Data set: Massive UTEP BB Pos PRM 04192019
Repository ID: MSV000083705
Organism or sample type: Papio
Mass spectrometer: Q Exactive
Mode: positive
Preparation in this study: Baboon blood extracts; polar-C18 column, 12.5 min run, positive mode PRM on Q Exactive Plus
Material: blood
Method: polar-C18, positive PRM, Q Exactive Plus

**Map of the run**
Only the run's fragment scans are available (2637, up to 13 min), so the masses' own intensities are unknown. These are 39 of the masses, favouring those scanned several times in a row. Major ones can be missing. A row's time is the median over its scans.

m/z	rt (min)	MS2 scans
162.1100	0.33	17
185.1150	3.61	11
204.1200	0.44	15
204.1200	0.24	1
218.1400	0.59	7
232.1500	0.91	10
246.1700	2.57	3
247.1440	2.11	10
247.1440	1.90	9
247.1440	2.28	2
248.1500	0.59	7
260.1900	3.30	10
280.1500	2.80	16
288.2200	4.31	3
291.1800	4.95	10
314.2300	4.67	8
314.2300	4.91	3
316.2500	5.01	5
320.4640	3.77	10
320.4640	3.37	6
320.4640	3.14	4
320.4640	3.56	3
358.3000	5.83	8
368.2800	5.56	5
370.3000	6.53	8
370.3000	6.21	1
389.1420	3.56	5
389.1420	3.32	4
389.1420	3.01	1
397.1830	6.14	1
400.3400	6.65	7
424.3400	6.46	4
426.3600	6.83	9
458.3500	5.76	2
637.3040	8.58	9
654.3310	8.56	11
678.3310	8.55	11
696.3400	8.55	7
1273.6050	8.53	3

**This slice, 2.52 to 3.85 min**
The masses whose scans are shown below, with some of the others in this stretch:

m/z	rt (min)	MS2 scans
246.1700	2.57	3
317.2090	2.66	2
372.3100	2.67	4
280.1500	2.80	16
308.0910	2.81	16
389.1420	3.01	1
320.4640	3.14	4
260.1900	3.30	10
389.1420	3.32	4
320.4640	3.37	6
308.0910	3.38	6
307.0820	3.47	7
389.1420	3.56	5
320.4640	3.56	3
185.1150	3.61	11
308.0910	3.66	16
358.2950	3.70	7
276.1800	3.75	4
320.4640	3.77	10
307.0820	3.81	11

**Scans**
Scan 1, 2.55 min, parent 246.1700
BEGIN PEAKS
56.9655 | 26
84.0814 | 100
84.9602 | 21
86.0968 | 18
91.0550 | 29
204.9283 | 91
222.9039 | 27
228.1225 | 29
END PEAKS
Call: Tentative composition C12H24NO4+. A better scan would help confirm this.

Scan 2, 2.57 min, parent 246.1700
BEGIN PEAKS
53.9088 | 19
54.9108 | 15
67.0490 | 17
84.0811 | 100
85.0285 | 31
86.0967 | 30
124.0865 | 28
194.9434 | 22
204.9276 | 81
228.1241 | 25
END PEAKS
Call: Tentative composition C12H24NO4+.

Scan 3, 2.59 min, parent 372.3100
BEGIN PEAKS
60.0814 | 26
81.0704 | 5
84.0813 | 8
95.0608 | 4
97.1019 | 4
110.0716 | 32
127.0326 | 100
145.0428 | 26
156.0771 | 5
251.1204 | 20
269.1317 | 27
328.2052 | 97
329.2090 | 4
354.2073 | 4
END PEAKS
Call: Composition C21H42NO4+; not identified further. A better scan would help confirm this. Much of the strong signal is not assigned to this ion.

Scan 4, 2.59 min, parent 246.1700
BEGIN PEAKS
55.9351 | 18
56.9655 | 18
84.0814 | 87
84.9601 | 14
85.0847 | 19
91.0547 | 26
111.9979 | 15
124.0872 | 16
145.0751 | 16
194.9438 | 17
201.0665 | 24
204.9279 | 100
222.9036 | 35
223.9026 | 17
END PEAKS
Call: Tentative composition C12H24NO4+. A better scan would help confirm this.

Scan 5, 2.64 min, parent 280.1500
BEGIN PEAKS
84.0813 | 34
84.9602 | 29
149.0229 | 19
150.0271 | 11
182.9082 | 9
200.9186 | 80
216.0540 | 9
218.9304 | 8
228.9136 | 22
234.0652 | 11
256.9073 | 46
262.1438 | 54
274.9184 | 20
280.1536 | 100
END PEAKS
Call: Reads as inorganic or metal-containing ion. A better scan would help confirm this. (p = 0.78)

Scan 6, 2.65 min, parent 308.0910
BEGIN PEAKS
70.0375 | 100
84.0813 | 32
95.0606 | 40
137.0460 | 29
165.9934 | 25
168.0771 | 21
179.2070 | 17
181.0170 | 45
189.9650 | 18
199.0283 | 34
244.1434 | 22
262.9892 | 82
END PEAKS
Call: Fragments with one fitting formula: 95.0606 C5H7N2+, 84.0813 C5H10N+. Often a marker: 84.0813 (lysine or pipecolate immonium); isomers are possible.

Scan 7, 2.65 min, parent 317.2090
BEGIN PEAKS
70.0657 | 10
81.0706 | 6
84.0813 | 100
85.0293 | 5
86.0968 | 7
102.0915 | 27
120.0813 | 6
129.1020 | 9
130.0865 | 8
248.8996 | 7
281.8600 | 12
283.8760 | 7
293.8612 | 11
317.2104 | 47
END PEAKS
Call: Fragments with one fitting formula: 86.0968 C5H12N+, 85.0293 C4H5O2+, 84.0813 C5H10N+, 81.0706 C6H9+, 70.0657 C4H8N+. Often a marker: 84.0813 (lysine or pipecolate immonium); isomers are possible.

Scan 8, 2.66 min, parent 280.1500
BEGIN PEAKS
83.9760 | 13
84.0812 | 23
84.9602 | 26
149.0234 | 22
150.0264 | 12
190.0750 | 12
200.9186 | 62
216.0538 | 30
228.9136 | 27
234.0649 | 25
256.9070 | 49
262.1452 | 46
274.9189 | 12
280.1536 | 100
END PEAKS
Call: Reads as inorganic or metal-containing ion. A better scan would help confirm this. (p = 0.78)

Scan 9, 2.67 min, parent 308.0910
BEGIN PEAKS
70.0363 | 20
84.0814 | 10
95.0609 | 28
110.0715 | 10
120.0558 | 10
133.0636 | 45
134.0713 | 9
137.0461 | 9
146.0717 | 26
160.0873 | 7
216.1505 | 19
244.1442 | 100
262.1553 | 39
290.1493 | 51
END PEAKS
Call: Fragments with one fitting formula: 95.0609 C5H7N2+, 84.0814 C5H10N+.

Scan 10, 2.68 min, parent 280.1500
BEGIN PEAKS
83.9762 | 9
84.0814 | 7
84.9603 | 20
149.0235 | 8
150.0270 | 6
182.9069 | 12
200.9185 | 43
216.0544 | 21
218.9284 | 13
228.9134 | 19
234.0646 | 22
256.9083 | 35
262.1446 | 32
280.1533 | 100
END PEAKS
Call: Reads as inorganic or metal-containing ion. A better scan would help confirm this. (p = 0.78)

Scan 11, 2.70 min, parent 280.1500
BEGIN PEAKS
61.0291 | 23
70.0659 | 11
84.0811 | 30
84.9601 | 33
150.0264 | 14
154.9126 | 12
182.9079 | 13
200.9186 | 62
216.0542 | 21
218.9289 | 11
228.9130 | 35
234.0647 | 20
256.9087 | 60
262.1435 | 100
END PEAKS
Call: Reads as inorganic or metal-containing ion. A better scan would help confirm this. (p = 0.78)

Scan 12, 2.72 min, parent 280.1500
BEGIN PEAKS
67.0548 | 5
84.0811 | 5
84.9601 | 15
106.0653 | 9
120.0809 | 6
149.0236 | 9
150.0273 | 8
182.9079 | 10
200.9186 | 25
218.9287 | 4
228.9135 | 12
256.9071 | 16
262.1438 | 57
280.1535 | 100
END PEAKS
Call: Reads as inorganic or metal-containing ion. A better scan would help confirm this. (p = 0.78)

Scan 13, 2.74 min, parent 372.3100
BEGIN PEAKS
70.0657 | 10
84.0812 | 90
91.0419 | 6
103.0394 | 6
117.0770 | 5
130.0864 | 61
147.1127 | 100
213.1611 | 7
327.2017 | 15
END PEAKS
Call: Composition C21H42NO4+; not identified further. (p = 0.93). Likely class: Carboxylic acids and derivatives.
Annotated peaks:
  130.0864: C6H12NO2+
  103.0394: C4H7O3+
  84.0812: C5H10N+
  70.0657: C4H8N+

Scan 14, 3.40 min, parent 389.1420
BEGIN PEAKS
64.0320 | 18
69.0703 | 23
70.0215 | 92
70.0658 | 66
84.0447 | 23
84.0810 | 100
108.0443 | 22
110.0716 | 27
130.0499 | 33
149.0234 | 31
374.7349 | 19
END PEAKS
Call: Fragments with one fitting formula: 84.0810 C5H10N+, 84.0447 C4H6NO+, 70.0658 C4H8N+, 69.0703 C5H9+. Often a marker: 84.0810 (lysine or pipecolate immonium), 84.0447 (glutamate or glutamine fragment), 70.0658 (proline immonium); isomers are possible.

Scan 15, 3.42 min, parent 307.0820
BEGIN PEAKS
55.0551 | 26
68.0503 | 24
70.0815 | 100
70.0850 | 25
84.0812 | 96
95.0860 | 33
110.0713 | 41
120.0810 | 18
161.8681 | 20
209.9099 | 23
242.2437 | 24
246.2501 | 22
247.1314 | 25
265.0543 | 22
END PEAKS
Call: Fragments with one fitting formula: 120.0810 C8H10N+, 95.0860 C7H11+, 84.0812 C5H10N+, 68.0503 C4H6N+, 55.0551 C4H7+. Often a marker: 120.0810 (phenylalanine immonium), 84.0812 (lysine or pipecolate immonium); isomers are possible.

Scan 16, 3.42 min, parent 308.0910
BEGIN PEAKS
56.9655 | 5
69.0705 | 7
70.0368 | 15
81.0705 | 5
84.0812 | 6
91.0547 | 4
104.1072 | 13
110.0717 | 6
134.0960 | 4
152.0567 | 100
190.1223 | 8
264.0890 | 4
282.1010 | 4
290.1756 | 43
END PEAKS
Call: Tentative composition C17H11N5Na+. A better scan would help confirm this. Much of the strong signal is not assigned to this ion.

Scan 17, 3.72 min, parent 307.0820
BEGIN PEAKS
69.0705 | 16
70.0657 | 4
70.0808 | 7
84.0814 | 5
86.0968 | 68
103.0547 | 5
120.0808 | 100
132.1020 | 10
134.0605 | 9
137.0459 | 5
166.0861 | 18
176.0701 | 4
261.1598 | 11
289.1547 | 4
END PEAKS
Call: Fragments with one fitting formula: 86.0968 C5H12N+, 69.0705 C5H9+. Often a marker: 86.0968 (leucine or isoleucine immonium); isomers are possible.

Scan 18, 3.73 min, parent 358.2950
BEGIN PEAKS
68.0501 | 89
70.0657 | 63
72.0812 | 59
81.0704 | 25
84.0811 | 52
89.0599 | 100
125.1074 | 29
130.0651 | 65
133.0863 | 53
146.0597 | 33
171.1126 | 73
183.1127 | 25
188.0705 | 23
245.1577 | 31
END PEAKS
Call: Tentative composition C20H40NO4+. A better scan would help confirm this. (p = 0.78).
Annotated peaks:
  130.0651: C9H8N+
  84.0811: C5H10N+
  81.0704: C6H9+
  72.0812: C4H10N+
  70.0657: C4H8N+
  68.0501: C4H6N+

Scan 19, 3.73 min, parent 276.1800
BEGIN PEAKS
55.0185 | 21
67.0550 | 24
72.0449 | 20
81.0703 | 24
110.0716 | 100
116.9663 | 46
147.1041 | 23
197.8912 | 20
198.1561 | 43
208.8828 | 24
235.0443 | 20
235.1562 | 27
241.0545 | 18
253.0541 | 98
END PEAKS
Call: Tentative composition C13H26NO5+. This spectrum alone may not be enough to confirm it.

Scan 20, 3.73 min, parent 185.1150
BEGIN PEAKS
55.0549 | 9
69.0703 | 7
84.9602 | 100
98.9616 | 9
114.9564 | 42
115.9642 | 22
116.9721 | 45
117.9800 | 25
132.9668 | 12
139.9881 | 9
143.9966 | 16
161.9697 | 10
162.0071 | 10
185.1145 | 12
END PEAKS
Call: Reads as inorganic or metal-containing ion. A better scan would help confirm this. (p = 0.78)

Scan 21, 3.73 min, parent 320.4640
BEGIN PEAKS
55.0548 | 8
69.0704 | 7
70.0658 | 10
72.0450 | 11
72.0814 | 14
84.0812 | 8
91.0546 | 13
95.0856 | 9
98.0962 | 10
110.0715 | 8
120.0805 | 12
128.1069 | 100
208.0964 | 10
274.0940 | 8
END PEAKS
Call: Fragments with one fitting formula: 98.0962 C6H12N+, 95.0856 C7H11+, 91.0546 C7H7+, 84.0812 C5H10N+, 72.0814 C4H10N+, 72.0450 C3H6NO+, 70.0658 C4H8N+, 69.0704 C5H9+, 55.0548 C4H7+.

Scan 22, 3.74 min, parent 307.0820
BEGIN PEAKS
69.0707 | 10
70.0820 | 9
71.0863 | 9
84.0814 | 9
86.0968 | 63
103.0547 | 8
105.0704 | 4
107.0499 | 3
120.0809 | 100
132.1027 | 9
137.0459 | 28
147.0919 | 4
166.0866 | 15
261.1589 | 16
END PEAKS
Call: Tentative composition C16H11N4O3+. This spectrum alone may not be enough to confirm it.

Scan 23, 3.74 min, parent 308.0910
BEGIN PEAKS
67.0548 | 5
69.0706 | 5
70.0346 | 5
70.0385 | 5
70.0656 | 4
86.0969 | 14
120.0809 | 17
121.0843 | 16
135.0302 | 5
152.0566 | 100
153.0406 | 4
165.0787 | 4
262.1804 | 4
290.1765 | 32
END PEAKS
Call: Fragments with one fitting formula: 120.0809 C8H10N+, 86.0969 C5H12N+, 69.0706 C5H9+. Often a marker: 120.0809 (phenylalanine immonium); isomers are possible.

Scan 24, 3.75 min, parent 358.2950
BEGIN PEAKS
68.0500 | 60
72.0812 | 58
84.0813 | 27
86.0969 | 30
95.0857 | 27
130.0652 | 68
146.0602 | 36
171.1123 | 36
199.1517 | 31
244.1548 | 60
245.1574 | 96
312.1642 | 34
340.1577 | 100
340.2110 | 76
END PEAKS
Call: Tentative composition C20H40NO4+.

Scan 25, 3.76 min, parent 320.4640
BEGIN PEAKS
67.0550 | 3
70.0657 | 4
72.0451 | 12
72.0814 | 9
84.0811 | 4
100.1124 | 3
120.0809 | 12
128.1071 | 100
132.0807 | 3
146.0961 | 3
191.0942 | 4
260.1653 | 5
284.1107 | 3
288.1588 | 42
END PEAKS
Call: Fragments with one fitting formula: 120.0809 C8H10N+, 72.0814 C4H10N+, 72.0451 C3H6NO+.

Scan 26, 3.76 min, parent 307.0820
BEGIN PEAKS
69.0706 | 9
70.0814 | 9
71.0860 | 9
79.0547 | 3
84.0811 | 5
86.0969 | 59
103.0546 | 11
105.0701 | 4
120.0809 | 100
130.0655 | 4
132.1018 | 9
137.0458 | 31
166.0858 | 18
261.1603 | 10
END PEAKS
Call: Tentative composition C16H11N4O3+. This spectrum alone may not be enough to confirm it.

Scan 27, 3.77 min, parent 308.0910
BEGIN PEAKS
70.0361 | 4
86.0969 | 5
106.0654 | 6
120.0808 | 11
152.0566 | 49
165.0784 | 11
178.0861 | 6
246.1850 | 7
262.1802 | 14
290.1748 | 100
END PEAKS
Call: Fragments with one fitting formula: 106.0654 C7H8N+, 86.0969 C5H12N+.

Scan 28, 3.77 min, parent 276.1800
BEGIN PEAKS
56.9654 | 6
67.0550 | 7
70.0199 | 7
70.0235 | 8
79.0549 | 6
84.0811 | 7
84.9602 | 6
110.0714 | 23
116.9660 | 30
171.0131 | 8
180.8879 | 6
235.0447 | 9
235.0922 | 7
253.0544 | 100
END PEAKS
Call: Fragments with one fitting formula: 84.0811 C5H10N+, 79.0549 C6H7+, 67.0550 C5H7+.

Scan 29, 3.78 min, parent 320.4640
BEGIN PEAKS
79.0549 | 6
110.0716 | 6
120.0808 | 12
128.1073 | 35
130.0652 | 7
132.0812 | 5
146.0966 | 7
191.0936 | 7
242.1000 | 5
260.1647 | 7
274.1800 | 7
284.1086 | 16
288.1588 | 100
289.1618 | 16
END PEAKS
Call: Fragments with one fitting formula: 79.0549 C6H7+.

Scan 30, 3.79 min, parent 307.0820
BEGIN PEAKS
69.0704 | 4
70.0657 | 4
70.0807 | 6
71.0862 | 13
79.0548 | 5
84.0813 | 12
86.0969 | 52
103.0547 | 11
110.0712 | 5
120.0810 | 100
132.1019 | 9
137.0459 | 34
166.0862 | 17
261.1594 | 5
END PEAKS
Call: Fragments with one fitting formula: 120.0810 C8H10N+, 103.0547 C8H7+, 86.0969 C5H12N+, 84.0813 C5H10N+, 79.0548 C6H7+, 71.0862 C5H11+. Often a marker: 120.0810 (phenylalanine immonium), 86.0969 (leucine or isoleucine immonium); isomers are possible.

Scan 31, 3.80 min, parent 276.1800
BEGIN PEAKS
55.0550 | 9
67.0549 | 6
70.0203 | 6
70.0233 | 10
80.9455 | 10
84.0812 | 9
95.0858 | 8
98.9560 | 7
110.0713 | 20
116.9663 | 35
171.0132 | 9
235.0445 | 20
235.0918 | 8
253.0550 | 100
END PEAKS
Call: Fragments with one fitting formula: 95.0858 C7H11+, 84.0812 C5H10N+, 67.0549 C5H7+, 55.0550 C4H7+.

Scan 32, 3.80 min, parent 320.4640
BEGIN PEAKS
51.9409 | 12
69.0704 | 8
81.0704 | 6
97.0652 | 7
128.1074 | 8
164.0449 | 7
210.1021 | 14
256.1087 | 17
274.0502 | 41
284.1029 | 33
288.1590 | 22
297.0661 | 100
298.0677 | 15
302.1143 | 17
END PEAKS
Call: Fragments with one fitting formula: 81.0704 C6H9+, 69.0704 C5H9+.

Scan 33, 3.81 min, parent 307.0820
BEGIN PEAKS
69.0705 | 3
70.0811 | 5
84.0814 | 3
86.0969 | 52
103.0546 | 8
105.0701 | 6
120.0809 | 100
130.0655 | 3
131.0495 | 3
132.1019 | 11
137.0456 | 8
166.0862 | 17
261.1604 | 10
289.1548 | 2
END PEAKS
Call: Fragments with one fitting formula: 120.0809 C8H10N+, 105.0701 C8H9+, 103.0546 C8H7+, 86.0969 C5H12N+. Often a marker: 120.0809 (phenylalanine immonium), 86.0969 (leucine or isoleucine immonium); isomers are possible.

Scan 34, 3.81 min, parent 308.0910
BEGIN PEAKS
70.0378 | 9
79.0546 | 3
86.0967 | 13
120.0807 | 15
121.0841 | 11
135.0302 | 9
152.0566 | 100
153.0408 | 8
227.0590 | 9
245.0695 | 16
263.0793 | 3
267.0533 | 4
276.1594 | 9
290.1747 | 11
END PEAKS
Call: Fragments with one fitting formula: 86.0967 C5H12N+.

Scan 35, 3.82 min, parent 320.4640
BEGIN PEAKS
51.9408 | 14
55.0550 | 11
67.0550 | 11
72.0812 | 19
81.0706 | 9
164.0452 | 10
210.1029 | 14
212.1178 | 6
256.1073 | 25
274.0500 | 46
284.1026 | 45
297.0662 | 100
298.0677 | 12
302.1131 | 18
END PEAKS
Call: Fragments with one fitting formula: 81.0706 C6H9+, 72.0812 C4H10N+, 67.0550 C5H7+, 55.0550 C4H7+.

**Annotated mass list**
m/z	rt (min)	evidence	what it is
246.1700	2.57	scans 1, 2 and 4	tentatively C12H24NO4+
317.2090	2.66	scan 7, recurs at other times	unlabelled (perhaps background, or a peak's tail)
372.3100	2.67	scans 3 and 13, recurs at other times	probably C21H42NO4+ (the spectrum may be mixed) (perhaps background, or a peak's tail)
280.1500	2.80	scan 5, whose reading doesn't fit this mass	unlabelled
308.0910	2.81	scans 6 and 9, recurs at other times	unlabelled (perhaps background, or a peak's tail)
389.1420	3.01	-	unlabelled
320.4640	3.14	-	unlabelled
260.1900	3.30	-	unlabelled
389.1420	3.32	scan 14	unlabelled
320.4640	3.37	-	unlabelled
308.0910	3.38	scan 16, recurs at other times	tentatively C17H11N5Na+ (the spectrum may be mixed) (perhaps background, or a peak's tail)
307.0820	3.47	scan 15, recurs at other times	unlabelled (perhaps background, or a peak's tail)
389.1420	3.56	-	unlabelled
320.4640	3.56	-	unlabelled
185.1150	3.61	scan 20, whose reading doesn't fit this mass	unlabelled
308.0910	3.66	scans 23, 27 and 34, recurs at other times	unlabelled (perhaps background, or a peak's tail)
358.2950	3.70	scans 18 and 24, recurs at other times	tentatively C20H40NO4+ (perhaps background, or a peak's tail)
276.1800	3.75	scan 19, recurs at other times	tentatively C13H26NO5+ (perhaps background, or a peak's tail)
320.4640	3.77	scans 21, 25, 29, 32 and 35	unlabelled
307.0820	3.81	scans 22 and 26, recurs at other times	tentatively C16H11N4O3+ (perhaps background, or a peak's tail)